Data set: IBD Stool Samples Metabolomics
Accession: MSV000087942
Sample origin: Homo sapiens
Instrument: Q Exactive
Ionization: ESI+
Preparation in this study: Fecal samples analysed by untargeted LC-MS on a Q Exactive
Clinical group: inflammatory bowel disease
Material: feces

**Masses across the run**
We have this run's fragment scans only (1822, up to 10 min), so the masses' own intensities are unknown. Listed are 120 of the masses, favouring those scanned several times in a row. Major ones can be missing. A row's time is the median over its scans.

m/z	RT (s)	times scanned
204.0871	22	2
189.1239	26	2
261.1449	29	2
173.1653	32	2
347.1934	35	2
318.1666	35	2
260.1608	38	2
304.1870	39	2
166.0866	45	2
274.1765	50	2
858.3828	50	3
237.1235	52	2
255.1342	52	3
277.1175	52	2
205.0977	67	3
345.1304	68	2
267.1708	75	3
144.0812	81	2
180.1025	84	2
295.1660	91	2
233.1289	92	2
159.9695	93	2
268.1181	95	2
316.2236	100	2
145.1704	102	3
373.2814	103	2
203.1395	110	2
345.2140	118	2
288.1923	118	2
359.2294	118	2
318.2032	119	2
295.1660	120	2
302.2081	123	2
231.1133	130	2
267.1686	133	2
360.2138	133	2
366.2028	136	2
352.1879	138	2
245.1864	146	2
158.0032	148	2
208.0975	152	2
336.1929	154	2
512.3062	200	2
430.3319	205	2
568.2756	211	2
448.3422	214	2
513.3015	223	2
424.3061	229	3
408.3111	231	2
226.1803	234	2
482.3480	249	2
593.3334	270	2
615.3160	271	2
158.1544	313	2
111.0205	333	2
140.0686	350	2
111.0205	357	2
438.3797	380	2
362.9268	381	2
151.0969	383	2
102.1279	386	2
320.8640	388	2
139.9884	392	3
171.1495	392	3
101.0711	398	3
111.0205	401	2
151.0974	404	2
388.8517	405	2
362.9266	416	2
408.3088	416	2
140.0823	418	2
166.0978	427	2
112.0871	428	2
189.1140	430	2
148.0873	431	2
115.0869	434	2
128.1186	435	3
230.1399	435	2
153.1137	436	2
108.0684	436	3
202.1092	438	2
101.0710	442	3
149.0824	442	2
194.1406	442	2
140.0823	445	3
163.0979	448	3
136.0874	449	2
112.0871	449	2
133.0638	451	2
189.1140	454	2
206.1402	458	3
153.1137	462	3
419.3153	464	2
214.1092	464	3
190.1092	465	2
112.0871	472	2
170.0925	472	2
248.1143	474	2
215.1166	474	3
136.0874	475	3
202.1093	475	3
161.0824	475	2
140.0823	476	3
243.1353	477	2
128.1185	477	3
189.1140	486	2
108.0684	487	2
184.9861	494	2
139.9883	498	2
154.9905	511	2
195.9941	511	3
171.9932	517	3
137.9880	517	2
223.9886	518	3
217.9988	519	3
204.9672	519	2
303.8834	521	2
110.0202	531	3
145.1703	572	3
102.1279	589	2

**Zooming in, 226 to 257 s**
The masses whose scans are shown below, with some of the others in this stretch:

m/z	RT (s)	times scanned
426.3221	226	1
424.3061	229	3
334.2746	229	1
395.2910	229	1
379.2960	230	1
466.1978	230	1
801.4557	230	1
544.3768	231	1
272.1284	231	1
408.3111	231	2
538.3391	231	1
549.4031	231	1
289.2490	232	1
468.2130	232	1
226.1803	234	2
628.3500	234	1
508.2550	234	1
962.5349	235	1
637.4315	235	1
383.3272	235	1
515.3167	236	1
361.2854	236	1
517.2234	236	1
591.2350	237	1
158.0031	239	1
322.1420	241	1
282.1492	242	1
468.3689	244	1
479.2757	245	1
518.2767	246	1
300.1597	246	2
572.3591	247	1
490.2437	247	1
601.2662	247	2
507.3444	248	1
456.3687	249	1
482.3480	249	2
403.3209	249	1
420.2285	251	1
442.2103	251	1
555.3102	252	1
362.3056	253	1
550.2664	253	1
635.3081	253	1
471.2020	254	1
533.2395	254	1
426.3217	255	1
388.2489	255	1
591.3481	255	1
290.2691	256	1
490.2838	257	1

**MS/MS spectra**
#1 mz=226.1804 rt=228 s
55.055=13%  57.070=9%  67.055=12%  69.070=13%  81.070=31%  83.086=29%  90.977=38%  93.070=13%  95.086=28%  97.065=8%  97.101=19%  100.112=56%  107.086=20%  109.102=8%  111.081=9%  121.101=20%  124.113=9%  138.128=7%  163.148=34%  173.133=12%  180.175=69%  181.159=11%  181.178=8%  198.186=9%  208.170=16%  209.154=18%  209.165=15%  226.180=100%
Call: Ion formula C13H24NO2+; adduct and structure open.
Peak assignments:
- 226.180 precursor
- 209.154 C13H21O2+ loss of NH3
- 208.170 C13H22NO+ loss of H2O
- 198.186 C12H24NO+ loss of CO
- 181.159 C12H21O+ loss of CH3NO
- 180.175 C12H22N+ loss of CH2O2
- 173.133 C13H17+ loss of 2 H2O + NH3
- 163.148 C12H19+ loss of CH5NO2
- 138.128 C9H16N+ loss of C4H8O2
- 124.113 C8H14N+ loss of C5H10O2
- 121.101 C9H13+ loss of C4H11NO2
- 111.081 C7H11O+ loss of C6H13NO
- 109.102 C8H13+ loss of C5H11NO2
- 107.086 C8H11+ loss of C5H13NO2
- 100.112 C6H14N+ loss of C7H10O2
- 97.101 C7H13+ loss of C6H11NO2
- 97.065 C6H9O+ loss of C7H15NO
- 95.086 C7H11+ loss of C6H13NO2
- 93.070 C7H9+ loss of C6H15NO2
- 83.086 C6H11+ loss of C7H13NO2
- 81.070 C6H9+ loss of C7H15NO2
- 69.070 C5H9+ loss of C8H15NO2
- 67.055 C5H7+ loss of C8H17NO2
- 57.070 C4H9+ loss of C9H15NO2
- 55.055 C4H7+ loss of C9H17NO2

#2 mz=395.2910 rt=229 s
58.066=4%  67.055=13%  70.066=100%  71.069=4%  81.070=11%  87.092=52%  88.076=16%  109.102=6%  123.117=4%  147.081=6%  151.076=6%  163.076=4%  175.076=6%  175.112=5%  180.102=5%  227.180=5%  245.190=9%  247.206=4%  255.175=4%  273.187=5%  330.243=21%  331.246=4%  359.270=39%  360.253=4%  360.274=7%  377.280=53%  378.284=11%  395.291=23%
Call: Ion C22H39N2O4+, likely [M+H]+ of C22H38N2O4; structure open.
Peak assignments:
- 395.291 precursor
- 377.280 C22H37N2O3+ loss of H2O
- 360.253 C22H34NO3+ loss of H2O + NH3
- 359.270 C22H35N2O2+ loss of 2 H2O
- 330.243 C21H32NO2+
- 247.206 C17H27O+ loss of C5H12N2O3
- 245.190 C17H25O+ loss of C5H14N2O3
- 180.102 C10H14NO2+
- 175.112 C12H15O+
- 175.076 C11H11O2+
- 163.076 C10H11O2+
- 151.076 C9H11O2+
- 147.081 C10H11O+
- 123.117 C9H15+
- 109.102 C8H13+
- 88.076 C4H10NO+
- 87.092 C4H11N2+
- 81.070 C6H9+
- 70.066 C4H8N+
- 67.055 C5H7+

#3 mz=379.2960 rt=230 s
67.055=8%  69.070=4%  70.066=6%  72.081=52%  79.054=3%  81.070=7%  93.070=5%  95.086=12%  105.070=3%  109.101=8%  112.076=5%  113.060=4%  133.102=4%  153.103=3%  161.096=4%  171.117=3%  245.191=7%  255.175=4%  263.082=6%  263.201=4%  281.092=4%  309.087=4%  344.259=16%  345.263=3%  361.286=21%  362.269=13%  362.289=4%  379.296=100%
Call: Ion formula C22H39N2O3+; adduct and structure open.
Peak assignments:
- 379.296 precursor
- 362.269 C22H36NO3+ loss of NH3
- 361.286 C22H37N2O2+ loss of H2O
- 344.259 C22H34NO2+ loss of H2O + NH3
- 263.201 C17H27O2+ loss of C5H12N2O
- 245.191 C17H25O+ loss of C5H14N2O2
- 171.117 C13H15+
- 161.096 C11H13O+
- 153.103 C8H13N2O+
- 133.102 C10H13+
- 113.060 C6H9O2+
- 112.076 C6H10NO+
- 109.101 C8H13+
- 105.070 C8H9+
- 95.086 C7H11+
- 93.070 C7H9+
- 81.070 C6H9+
- 79.054 C6H7+
- 72.081 C4H10N+
- 70.066 C4H8N+
- 69.070 C5H9+
- 67.055 C5H7+

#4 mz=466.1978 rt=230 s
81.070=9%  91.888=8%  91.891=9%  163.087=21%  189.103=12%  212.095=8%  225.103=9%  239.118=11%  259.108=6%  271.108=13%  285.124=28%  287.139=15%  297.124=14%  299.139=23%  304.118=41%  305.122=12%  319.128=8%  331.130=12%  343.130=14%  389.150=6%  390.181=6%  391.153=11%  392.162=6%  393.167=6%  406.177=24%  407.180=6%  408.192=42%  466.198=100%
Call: Ion C25H28N3O6+, likely [M+H]+ of C25H27N3O6; structure open. Class: Tetrapyrroles and derivatives.
Peak assignments:
- 466.198 precursor
- 408.192 C23H26N3O4+ loss of C2H2O2
- 406.177 C23H24N3O4+ loss of C2H4O2
- 392.162 C22H22N3O4+ loss of C3H6O2
- 391.153 C22H21N3O4+•
- 390.181 C23H24N3O3+ loss of C2H4O3
- 389.150 C23H21N2O4+ loss of C2H7NO2
- 343.130 C18H19N2O5+ loss of C7H9NO
- 331.130 C17H19N2O5+ loss of C8H9NO
- 319.128 C16H19N2O5+ loss of C9H9NO
- 304.118 C16H18NO5+ loss of C9H10N2O
- 299.139 C17H19N2O3+ loss of C8H9NO3
- 297.124 C17H17N2O3+ loss of C8H11NO3
- 287.139 C16H19N2O3+ loss of C9H9NO3
- 285.124 C16H17N2O3+ loss of C9H11NO3
- 271.108 C15H15N2O3+ loss of C10H13NO3
- 259.108 C14H15N2O3+
- 239.118 C15H15N2O+
- 225.103 C14H13N2O+
- 212.095 C13H12N2O+•
- 189.103 C11H13N2O+
- 163.087 C9H11N2O+
- 81.070 C6H9+
Structure candidates for C25H27N3O6 [M+H]+, most likely first:
- Uroerythrin, C=CC1=C(C)C(=O)N=C1C=c1[nH]c(=Cc2[nH]c(O)c(C)c2CCC(=O)O)c(CCC(=O)O)c1C (0.29)
- C=CC1=C(C)C(=Cc2[nH]c(C=C3NC(=O)C(C)=C3CCC(=O)O)c(CCC(=O)O)c2C)NC1=O (0.25)
- not listed (0.46)

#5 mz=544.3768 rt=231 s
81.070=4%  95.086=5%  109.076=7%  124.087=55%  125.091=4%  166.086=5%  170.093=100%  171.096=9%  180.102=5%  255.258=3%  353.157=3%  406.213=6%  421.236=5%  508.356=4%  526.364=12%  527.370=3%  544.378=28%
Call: Ion C31H50N3O5+, likely [M+H]+ of C31H49N3O5; structure open.
Peak assignments:
- 544.378 precursor
- 526.364 C31H48N3O4+ loss of H2O
- 508.356 C31H46N3O3+ loss of 2 H2O
- 180.102 C10H14NO2+
- 170.093 C7H12N3O2+
- 166.086 C9H12NO2+
- 124.087 C6H10N3+
- 109.076 C6H9N2+
- 95.086 C7H11+
- 81.070 C6H9+
Structure candidates for C31H49N3O5 [M+H]+, most likely first:
- CC(CCC(=O)NC(Cc1cncn1C)C(=O)O)C1CCC2C3C(O)CC4CC(O)CCC4(C)C3CCC12C (in silico) (0.04)
- CC(CCC(=O)NC(Cc1cncn1C)C(=O)O)C1CCC2C3CCC4CC(O)CCC4(C)C3CC(O)C12C (in silico) (0.04)
- CC(CCC(=O)NC(Cc1cncn1C)C(=O)O)C1CCC2C3CC(O)C4CC(O)CCC4(C)C3CCC12C (in silico) (0.03)
- CC(CCC(=O)NC(Cc1cn(C)cn1)C(=O)O)C1CCC2C3C(O)CC4CC(O)CCC4(C)C3CCC12C (in silico) (0.03)
- not listed (0.86)

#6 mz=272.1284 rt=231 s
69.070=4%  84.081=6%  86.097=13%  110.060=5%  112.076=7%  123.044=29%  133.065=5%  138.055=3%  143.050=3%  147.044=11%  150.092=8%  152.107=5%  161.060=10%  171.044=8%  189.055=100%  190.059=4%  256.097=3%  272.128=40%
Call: Ion C16H18NO3+, likely [M+H]+ of C16H17NO3; structure open.
Peak assignments:
- 272.128 precursor
- 189.055 C11H9O3+ loss of C5H9N
- 171.044 C11H7O2+ loss of C5H11NO
- 161.060 C10H9O2+ loss of C6H9NO
- 152.107 C9H14NO+ loss of C7H4O2
- 150.092 C9H12NO+ loss of C7H6O2
- 147.044 C9H7O2+ loss of C7H11NO
- 133.065 C9H9O+ loss of C7H9NO2
- 123.044 C7H7O2+ loss of C9H11NO
- 112.076 C6H10NO+ loss of C10H8O2
- 110.060 C6H8NO+ loss of C10H10O2
- 86.097 C5H12N+ loss of C11H6O3
- 84.081 C5H10N+ loss of C11H8O3
Structure candidates for C16H17NO3 [M+H]+, most likely first:
- O=C(C=CC=Cc1ccc(O)c(O)c1)N1C=CCCC1 (in silico) (0.15)
- not listed (0.85)

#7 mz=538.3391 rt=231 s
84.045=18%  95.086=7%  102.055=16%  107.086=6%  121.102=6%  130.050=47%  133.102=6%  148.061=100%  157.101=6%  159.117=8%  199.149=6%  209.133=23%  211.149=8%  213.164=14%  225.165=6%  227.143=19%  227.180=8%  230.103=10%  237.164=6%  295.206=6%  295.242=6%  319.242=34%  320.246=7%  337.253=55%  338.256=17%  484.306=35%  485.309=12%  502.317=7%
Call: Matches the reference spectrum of Glu-CA. Formula C29H47NO8, ion [M+H]+, structure CC(CCC(=O)NC(CCC(=O)O)C(=O)O)C1CCC2C3C(O)CC4CC(O)CCC4(C)C3CC(O)C12C. The isomer Glu-aMCA (CC(CCC(=O)NC(CCC(=O)O)C(=O)O)C1CCC2C3C(O)C(O)C4CC(O)CCC4(C)C3CCC12C) fits about as well.
Peak assignments:
- 502.317 C29H44NO6+ loss of 2 H2O
- 484.306 C29H42NO5+ loss of 3 H2O
- 295.242 C22H31+
- 295.206 C21H27O+
- 237.164 C18H21+
- 230.103 C10H16NO5+
- 227.180 C17H23+
- 227.143 C16H19O+
- 225.165 C17H21+
- 213.164 C16H21+
- 211.149 C16H19+
- 209.133 C16H17+
- 199.149 C15H19+
- 159.117 C12H15+
- 157.101 C12H13+
- 148.061 C5H10NO4+
- 133.102 C10H13+
- 130.050 C5H8NO3+
- 107.086 C8H11+
- 102.055 C4H8NO2+
- 95.086 C7H11+
- 84.045 C4H6NO+

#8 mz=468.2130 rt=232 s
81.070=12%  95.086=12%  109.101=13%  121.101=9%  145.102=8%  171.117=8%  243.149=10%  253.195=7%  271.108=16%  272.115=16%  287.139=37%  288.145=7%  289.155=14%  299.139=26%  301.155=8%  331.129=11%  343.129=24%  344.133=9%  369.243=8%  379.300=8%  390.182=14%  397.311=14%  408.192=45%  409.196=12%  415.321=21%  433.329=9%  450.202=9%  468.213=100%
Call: Ion C25H30N3O6+, likely [M+H]+ of C25H29N3O6; structure open.
Peak assignments:
- 468.213 precursor
- 450.202 C25H28N3O5+ loss of H2O
- 408.192 C23H26N3O4+ loss of C2H4O2
- 390.182 C23H24N3O3+ loss of C2H6O3
- 343.129 C18H19N2O5+ loss of C7H11NO
- 331.129 C17H19N2O5+ loss of C8H11NO
- 301.155 C17H21N2O3+ loss of C8H9NO3
- 299.139 C17H19N2O3+ loss of C8H11NO3
- 289.155 C16H21N2O3+ loss of C9H9NO3
- 287.139 C16H19N2O3+ loss of C9H11NO3
- 271.108 C15H15N2O3+ loss of C10H15NO3
- 253.195 C19H25+
- 243.149 C15H19N2O+
- 171.117 C13H15+
- 145.102 C11H13+
- 121.101 C9H13+
- 109.101 C8H13+
- 95.086 C7H11+
- 81.070 C6H9+

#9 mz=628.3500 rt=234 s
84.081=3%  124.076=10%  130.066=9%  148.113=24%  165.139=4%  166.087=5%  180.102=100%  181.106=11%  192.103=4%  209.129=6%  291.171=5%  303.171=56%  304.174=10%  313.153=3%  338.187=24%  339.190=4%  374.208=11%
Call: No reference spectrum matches. No confident formula. Low-mass fragments fit 148.113 C10H14N+, 130.066 C9H8N+, 124.076 C7H10NO+.

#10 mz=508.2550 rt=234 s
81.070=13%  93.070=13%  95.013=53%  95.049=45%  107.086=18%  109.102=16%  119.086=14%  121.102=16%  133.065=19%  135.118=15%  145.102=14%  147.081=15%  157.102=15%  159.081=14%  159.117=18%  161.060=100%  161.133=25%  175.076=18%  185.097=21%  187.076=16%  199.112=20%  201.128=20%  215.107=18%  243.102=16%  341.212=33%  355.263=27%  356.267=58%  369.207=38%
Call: Tentative composition C26H38NO9+.
Peak assignments:
- 369.207 C23H29O4+ loss of C3H9NO5
- 355.263 C24H35O2+ loss of C2H3NO7
- 341.212 C22H29O3+ loss of C4H9NO6
- 243.102 C15H15O3+
- 215.107 C14H15O2+
- 201.128 C14H17O+
- 199.112 C14H15O+
- 187.076 C12H11O2+
- 185.097 C13H13O+
- 175.076 C11H11O2+
- 161.133 C12H17+
- 161.060 C10H9O2+
- 159.117 C12H15+
- 159.081 C11H11O+
- 157.102 C12H13+
- 147.081 C10H11O+
- 145.102 C11H13+
- 135.118 C10H15+
- 133.065 C9H9O+
- 121.102 C9H13+
- 119.086 C9H11+
- 109.102 C8H13+
- 107.086 C8H11+
- 95.049 C6H7O+
- 95.013 C5H3O2+
- 93.070 C7H9+
- 81.070 C6H9+

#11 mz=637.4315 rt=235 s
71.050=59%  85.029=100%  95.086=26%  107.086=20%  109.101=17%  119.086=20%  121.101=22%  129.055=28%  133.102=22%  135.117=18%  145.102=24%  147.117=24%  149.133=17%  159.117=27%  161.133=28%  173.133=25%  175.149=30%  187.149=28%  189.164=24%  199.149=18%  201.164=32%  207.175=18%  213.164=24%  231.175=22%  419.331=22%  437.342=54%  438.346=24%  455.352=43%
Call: Ion C36H61O9+, likely [M+H]+ of C36H60O9; structure open.
Peak assignments:
- 455.352 C30H47O3+ loss of C6H14O6
- 231.175 C16H23O+
- 213.164 C16H21+
- 207.175 C14H23O+
- 201.164 C15H21+
- 199.149 C15H19+
- 189.164 C14H21+
- 187.149 C14H19+
- 175.149 C13H19+
- 173.133 C13H17+
- 161.133 C12H17+
- 159.117 C12H15+
- 149.133 C11H17+
- 147.117 C11H15+
- 145.102 C11H13+
- 135.117 C10H15+
- 133.102 C10H13+
- 129.055 C6H9O3+
- 121.101 C9H13+
- 119.086 C9H11+
- 109.101 C8H13+
- 107.086 C8H11+
- 95.086 C7H11+
- 85.029 C4H5O2+
- 71.050 C4H7O+

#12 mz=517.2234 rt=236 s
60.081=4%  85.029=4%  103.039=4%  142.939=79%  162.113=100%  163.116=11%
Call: Tentative composition C26H38NaO7S+. This ion alone may not settle the call. Much of the strong signal is not assigned to this ion.

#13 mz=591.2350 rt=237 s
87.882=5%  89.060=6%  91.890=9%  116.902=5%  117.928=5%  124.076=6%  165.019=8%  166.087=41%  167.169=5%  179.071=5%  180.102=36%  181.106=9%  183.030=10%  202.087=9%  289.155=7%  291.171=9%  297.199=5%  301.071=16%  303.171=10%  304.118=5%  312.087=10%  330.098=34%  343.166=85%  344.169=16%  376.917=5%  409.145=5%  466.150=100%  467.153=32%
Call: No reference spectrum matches. No confident formula. Low-mass fragments fit 124.076 C7H10NO+, 89.060 C4H9O2+.

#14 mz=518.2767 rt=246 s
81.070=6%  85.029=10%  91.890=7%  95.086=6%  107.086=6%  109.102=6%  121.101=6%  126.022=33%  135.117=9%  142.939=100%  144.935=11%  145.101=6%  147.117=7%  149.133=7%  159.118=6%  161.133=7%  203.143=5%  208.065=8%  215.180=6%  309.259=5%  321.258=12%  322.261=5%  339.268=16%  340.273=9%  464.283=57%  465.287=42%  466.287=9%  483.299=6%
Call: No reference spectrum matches. No confident formula. Low-mass fragments fit 161.133 C12H17+, 159.118 C12H15+, 149.133 C11H17+, 147.117 C11H15+, 145.101 C11H13+, 135.117 C10H15+, 121.101 C9H13+, 109.102 C8H13+, 107.086 C8H11+, 95.086 C7H11+, 85.029 C4H5O2+, 81.070 C6H9+.

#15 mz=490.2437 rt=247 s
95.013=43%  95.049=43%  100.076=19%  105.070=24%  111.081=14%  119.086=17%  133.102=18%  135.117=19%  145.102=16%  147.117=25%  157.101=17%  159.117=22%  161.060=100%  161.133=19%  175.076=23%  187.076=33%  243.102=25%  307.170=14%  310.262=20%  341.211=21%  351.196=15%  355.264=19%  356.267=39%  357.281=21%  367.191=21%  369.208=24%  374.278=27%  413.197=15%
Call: Ion C26H36NO8+, likely [M+NH4]+ of C26H32O8; structure open.
Peak assignments:
- 413.197 C24H29O6+ loss of C2H7NO2
- 369.208 C23H29O4+ loss of C3H7NO4
- 367.191 C23H27O4+ loss of C3H9NO4
- 355.264 C24H35O2+ loss of C2HNO6
- 351.196 C23H27O3+ loss of C3H9NO5
- 341.211 C22H29O3+ loss of C4H7NO5
- 307.170 C21H23O2+ loss of C5H13NO6
- 243.102 C15H15O3+
- 187.076 C12H11O2+
- 175.076 C11H11O2+
- 161.133 C12H17+
- 161.060 C10H9O2+
- 159.117 C12H15+
- 157.101 C12H13+
- 147.117 C11H15+
- 145.102 C11H13+
- 135.117 C10H15+
- 133.102 C10H13+
- 119.086 C9H11+
- 111.081 C7H11O+
- 105.070 C8H9+
- 95.049 C6H7O+
- 95.013 C5H3O2+
Structure candidates for C26H32O8 [M+NH4]+, most likely first:
- CC1(C)OC2CC(=O)OCC23C1CC(O)C1(C)C3CCC2(C)C(c3ccoc3)OC(=O)C3OC321 (0.22)
- Obacunoic acid, CC(C)(O)C1CC(=O)C2(C)C(CCC3(C)C(c4ccoc4)OC(=O)C4OC432)C1(C)C=CC(=O)O (0.10)
- not listed (0.68)

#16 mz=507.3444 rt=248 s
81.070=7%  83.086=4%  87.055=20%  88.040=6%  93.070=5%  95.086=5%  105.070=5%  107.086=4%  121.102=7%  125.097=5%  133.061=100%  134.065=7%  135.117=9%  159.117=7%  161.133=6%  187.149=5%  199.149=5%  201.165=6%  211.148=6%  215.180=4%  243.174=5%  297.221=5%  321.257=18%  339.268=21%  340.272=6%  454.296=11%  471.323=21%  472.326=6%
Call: Asn-UDCA, CC(CCC(=O)NC(CC(N)=O)C(=O)O)C1CCC2C3C(O)CC4CC(O)CCC4(C)C3CCC12C or a close isomer (C28H46N2O6, [M+H]+).
Peak assignments:
- 471.323 C28H43N2O4+ loss of 2 H2O
- 454.296 C28H40NO4+ loss of 2 H2O + NH3
- 339.268 C24H35O+ loss of C4H12N2O5
- 297.221 C21H29O+
- 243.174 C17H23O+
- 215.180 C16H23+
- 211.148 C16H19+
- 201.165 C15H21+
- 199.149 C15H19+
- 187.149 C14H19+
- 161.133 C12H17+
- 159.117 C12H15+
- 135.117 C10H15+
- 133.061 C4H9N2O3+
- 125.097 C8H13O+
- 121.102 C9H13+
- 107.086 C8H11+
- 105.070 C8H9+
- 95.086 C7H11+
- 93.070 C7H9+
- 88.040 C3H6NO2+
- 87.055 C3H7N2O+
- 83.086 C6H11+
- 81.070 C6H9+

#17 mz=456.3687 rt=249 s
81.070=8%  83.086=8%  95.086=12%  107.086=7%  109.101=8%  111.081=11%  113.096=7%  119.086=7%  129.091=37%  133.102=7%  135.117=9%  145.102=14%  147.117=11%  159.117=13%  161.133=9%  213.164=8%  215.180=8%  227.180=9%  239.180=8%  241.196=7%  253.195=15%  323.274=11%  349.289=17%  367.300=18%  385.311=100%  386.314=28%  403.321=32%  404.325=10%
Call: Tentatively CC(O)C(O)CCC(C)C1CCC2C3C(O)CC4CC(O)CCC4(C)C3CC(O)C12C or a related isomer (C26H46O5, [M+NH4]+).
Peak assignments:
- 403.321 C26H43O3+ loss of 2 H2O + NH3
- 385.311 C26H41O2+
- 367.300 C26H39O+
- 323.274 C24H35+
- 241.196 C18H25+
- 239.180 C18H23+
- 227.180 C17H23+
- 215.180 C16H23+
- 213.164 C16H21+
- 161.133 C12H17+
- 159.117 C12H15+
- 147.117 C11H15+
- 145.102 C11H13+
- 135.117 C10H15+
- 133.102 C10H13+
- 129.091 C7H13O2+
- 119.086 C9H11+
- 113.096 C7H13O+
- 111.081 C7H11O+
- 109.101 C8H13+
- 107.086 C8H11+
- 95.086 C7H11+
- 83.086 C6H11+
- 81.070 C6H9+
Structure candidates for C26H46O5 [M+NH4]+, most likely first:
- CC(O)C(O)CCC(C)C1CCC2C3C(O)CC4CC(O)CCC4(C)C3CC(O)C12C (0.22)
- CC(CCC(O)CCO)C1CCC2C3C(O)CC4CC(O)CCC4(C)C3CC(O)C12C (0.13)
- not listed (0.65)

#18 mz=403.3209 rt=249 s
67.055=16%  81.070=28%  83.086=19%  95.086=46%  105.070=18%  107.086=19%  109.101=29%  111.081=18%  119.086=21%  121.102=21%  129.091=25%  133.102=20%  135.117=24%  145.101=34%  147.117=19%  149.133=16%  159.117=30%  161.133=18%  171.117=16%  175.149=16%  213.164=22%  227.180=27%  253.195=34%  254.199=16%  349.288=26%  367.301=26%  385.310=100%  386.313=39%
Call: Elutes with scan 17, and together they fit one molecule, C26H46O5, as [M+NH4]+ there and [M+H-2H2O]+ here. So this ion is probably C26H43O3+.
Peak assignments:
- 385.310 C26H41O2+ loss of H2O
- 367.301 C26H39O+ loss of 2 H2O
- 227.180 C17H23+ loss of C9H20O3
- 213.164 C16H21+ loss of C10H22O3
- 175.149 C13H19+
- 171.117 C13H15+
- 161.133 C12H17+
- 159.117 C12H15+
- 149.133 C11H17+
- 147.117 C11H15+
- 145.101 C11H13+
- 135.117 C10H15+
- 133.102 C10H13+
- 129.091 C7H13O2+
- 121.102 C9H13+
- 119.086 C9H11+
- 111.081 C7H11O+
- 109.101 C8H13+
- 107.086 C8H11+
- 105.070 C8H9+
- 95.086 C7H11+
- 83.086 C6H11+
- 81.070 C6H9+
- 67.055 C5H7+

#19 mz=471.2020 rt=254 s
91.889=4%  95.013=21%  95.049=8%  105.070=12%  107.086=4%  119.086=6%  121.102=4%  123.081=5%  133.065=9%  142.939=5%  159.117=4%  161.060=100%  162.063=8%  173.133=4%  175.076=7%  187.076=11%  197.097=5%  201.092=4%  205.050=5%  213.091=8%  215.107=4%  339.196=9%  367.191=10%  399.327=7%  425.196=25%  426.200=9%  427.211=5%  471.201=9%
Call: [M+H]+ of C26H30O8. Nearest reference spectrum Limonin, CC1(C)OC2CC(=O)OCC23C1CC(=O)C1(C)C3CCC2(C)C(c3ccoc3)OC(=O)C3OC321; the fit is partial, so an isomer is as likely.
Peak assignments:
- 471.201 precursor
- 427.211 C25H31O6+ loss of CO2
- 425.196 C25H29O6+ loss of CH2O2
- 367.191 C23H27O4+ loss of C3H4O4
- 339.196 C22H27O3+ loss of C4H4O5
- 215.107 C14H15O2+
- 213.091 C14H13O2+
- 205.050 C11H9O4+
- 197.097 C14H13O+
- 187.076 C12H11O2+
- 175.076 C11H11O2+
- 161.060 C10H9O2+
- 133.065 C9H9O+
- 119.086 C9H11+
- 105.070 C8H9+
- 95.049 C6H7O+
- 95.013 C5H3O2+

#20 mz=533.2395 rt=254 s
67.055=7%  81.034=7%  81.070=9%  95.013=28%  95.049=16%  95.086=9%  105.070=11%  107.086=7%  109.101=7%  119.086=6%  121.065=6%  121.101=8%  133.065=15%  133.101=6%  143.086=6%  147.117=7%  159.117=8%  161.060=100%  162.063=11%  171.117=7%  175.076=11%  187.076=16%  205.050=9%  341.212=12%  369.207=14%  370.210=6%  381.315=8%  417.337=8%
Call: Ion C28H37O10+, likely [M+H]+ of C28H36O10; structure open.
Peak assignments:
- 369.207 C23H29O4+ loss of C5H8O6
- 341.212 C22H29O3+ loss of C6H8O7
- 205.050 C11H9O4+
- 187.076 C12H11O2+
- 175.076 C11H11O2+
- 171.117 C13H15+
- 161.060 C10H9O2+
- 159.117 C12H15+
- 147.117 C11H15+
- 143.086 C11H11+
- 133.101 C10H13+
- 133.065 C9H9O+
- 121.101 C9H13+
- 121.065 C8H9O+
- 119.086 C9H11+
- 109.101 C8H13+
- 107.086 C8H11+
- 105.070 C8H9+
- 95.086 C7H11+
- 95.049 C6H7O+
- 95.013 C5H3O2+
- 81.070 C6H9+
- 81.034 C5H5O+
- 67.055 C5H7+
Structure candidates for C28H36O10 [M+H]+, most likely first:
- Nomilinic acid, CC(=O)OC(CC(=O)O)C1(C)C(C(C)(C)O)CC(=O)C2(C)C1CCC1(C)C(c3ccoc3)OC(=O)C3OC312 (0.16)
- CC(=O)OC1CC2C(C)(C)OC(=O)CC(O)C2(C)C2C(O)CC3(C)C(c4ccoc4)OC(=O)C4OC43C12C (0.07)
- CC(=O)OC(C)(C)C1C(=O)CC2(C)C(CCC3(C)C(c4ccoc4)OC(=O)C4OC432)C1(C)C(O)CC(=O)O (0.06)
- not listed (0.71)

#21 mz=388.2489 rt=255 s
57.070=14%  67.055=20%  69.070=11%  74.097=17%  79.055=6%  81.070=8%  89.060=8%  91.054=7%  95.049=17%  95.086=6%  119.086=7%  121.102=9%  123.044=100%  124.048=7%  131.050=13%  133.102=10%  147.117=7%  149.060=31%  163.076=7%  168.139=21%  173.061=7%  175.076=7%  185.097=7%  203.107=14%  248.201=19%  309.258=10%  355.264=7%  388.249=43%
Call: Ion formula C23H34NO4+; adduct and structure open.
Peak assignments:
- 388.249 precursor
- 248.201 C16H26NO+ loss of C7H8O3
- 203.107 C13H15O2+ loss of C10H19NO2
- 185.097 C13H13O+
- 175.076 C11H11O2+
- 173.061 C11H9O2+
- 168.139 C10H18NO+
- 163.076 C10H11O2+
- 149.060 C9H9O2+
- 147.117 C11H15+
- 133.102 C10H13+
- 131.050 C9H7O+
- 123.044 C7H7O2+
- 121.102 C9H13+
- 119.086 C9H11+
- 95.086 C7H11+
- 95.049 C6H7O+
- 91.054 C7H7+
- 81.070 C6H9+
- 79.055 C6H7+
- 74.097 C4H12N+
- 69.070 C5H9+
- 67.055 C5H7+
- 57.070 C4H9+

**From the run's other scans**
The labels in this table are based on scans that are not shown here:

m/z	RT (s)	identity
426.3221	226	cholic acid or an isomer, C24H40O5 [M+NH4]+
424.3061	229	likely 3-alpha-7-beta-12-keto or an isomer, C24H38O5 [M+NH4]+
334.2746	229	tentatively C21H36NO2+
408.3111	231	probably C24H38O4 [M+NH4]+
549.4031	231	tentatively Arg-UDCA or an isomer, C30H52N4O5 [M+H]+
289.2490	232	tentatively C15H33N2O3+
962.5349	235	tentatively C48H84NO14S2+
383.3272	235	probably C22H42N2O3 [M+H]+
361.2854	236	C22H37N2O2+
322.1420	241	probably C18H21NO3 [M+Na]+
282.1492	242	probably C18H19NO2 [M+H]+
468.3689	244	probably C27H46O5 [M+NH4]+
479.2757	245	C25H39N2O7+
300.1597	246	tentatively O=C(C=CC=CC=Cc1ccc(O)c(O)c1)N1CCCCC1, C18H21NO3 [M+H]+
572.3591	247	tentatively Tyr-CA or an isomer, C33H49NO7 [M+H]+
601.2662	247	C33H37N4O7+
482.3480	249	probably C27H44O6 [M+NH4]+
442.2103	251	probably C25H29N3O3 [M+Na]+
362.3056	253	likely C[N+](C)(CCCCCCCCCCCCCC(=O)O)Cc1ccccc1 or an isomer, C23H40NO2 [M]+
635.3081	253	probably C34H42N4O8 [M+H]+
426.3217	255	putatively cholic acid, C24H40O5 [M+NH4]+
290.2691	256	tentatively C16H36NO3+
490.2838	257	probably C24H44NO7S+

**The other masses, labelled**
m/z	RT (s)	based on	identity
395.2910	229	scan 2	probably C22H38N2O4 [M+H]+
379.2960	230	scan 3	C22H39N2O3+
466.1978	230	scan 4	probably C25H27N3O6 [M+H]+
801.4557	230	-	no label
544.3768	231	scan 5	probably C31H49N3O5 [M+H]+
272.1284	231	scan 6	probably C16H17NO3 [M+H]+
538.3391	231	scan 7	putatively Glu-CA or an isomer, C29H47NO8 [M+H]+
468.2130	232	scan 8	probably C25H29N3O6 [M+H]+
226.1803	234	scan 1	C13H24NO2+
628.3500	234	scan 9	no label
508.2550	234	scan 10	tentatively C26H38NO9+
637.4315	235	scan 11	probably C36H60O9 [M+H]+
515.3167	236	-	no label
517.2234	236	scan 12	tentatively C26H38NaO7S+ (the spectrum may be mixed)
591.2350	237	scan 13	no label
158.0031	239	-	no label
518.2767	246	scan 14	no label
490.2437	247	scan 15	probably C26H32O8 [M+NH4]+
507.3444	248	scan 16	Asn-UDCA or an isomer, C28H46N2O6 [M+H]+
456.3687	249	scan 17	tentatively CC(O)C(O)CCC(C)C1CCC2C3C(O)CC4CC(O)CCC4(C)C3CC(O)C12C or an isomer, C26H46O5 [M+NH4]+
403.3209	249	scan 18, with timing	probably [M+H-2H2O]+ of the molecule that gives 456.3687 (C26H46O5)
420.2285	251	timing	probably [M+H]+ of the molecule that gives 442.2103 (C25H29N3O3)
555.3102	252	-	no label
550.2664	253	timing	probably [M+NH4]+ of the molecule that gives 533.2395 (C28H36O10)
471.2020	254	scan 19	tentatively Limonin or an isomer, C26H30O8 [M+H]+
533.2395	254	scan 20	probably C28H36O10 [M+H]+
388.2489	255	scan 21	C23H34NO4+
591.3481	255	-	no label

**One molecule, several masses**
- At 249 s, 2 masses probably come from one molecule, tentatively CC(O)C(O)CCC(C)C1CCC2C3C(O)CC4CC(O)CCC4(C)C3CC(O)C12C or an isomer (C26H46O5): 456.3687 [M+NH4]+ and 403.3209 [M+H-2H2O]+.
- At 251 s, 2 masses probably come from one molecule, C25H29N3O3: 442.2103 [M+Na]+ and 420.2285 [M+H]+.
- At 254 s, 2 masses probably come from one molecule, C28H36O10: 533.2395 [M+H]+ and 550.2664 [M+NH4]+.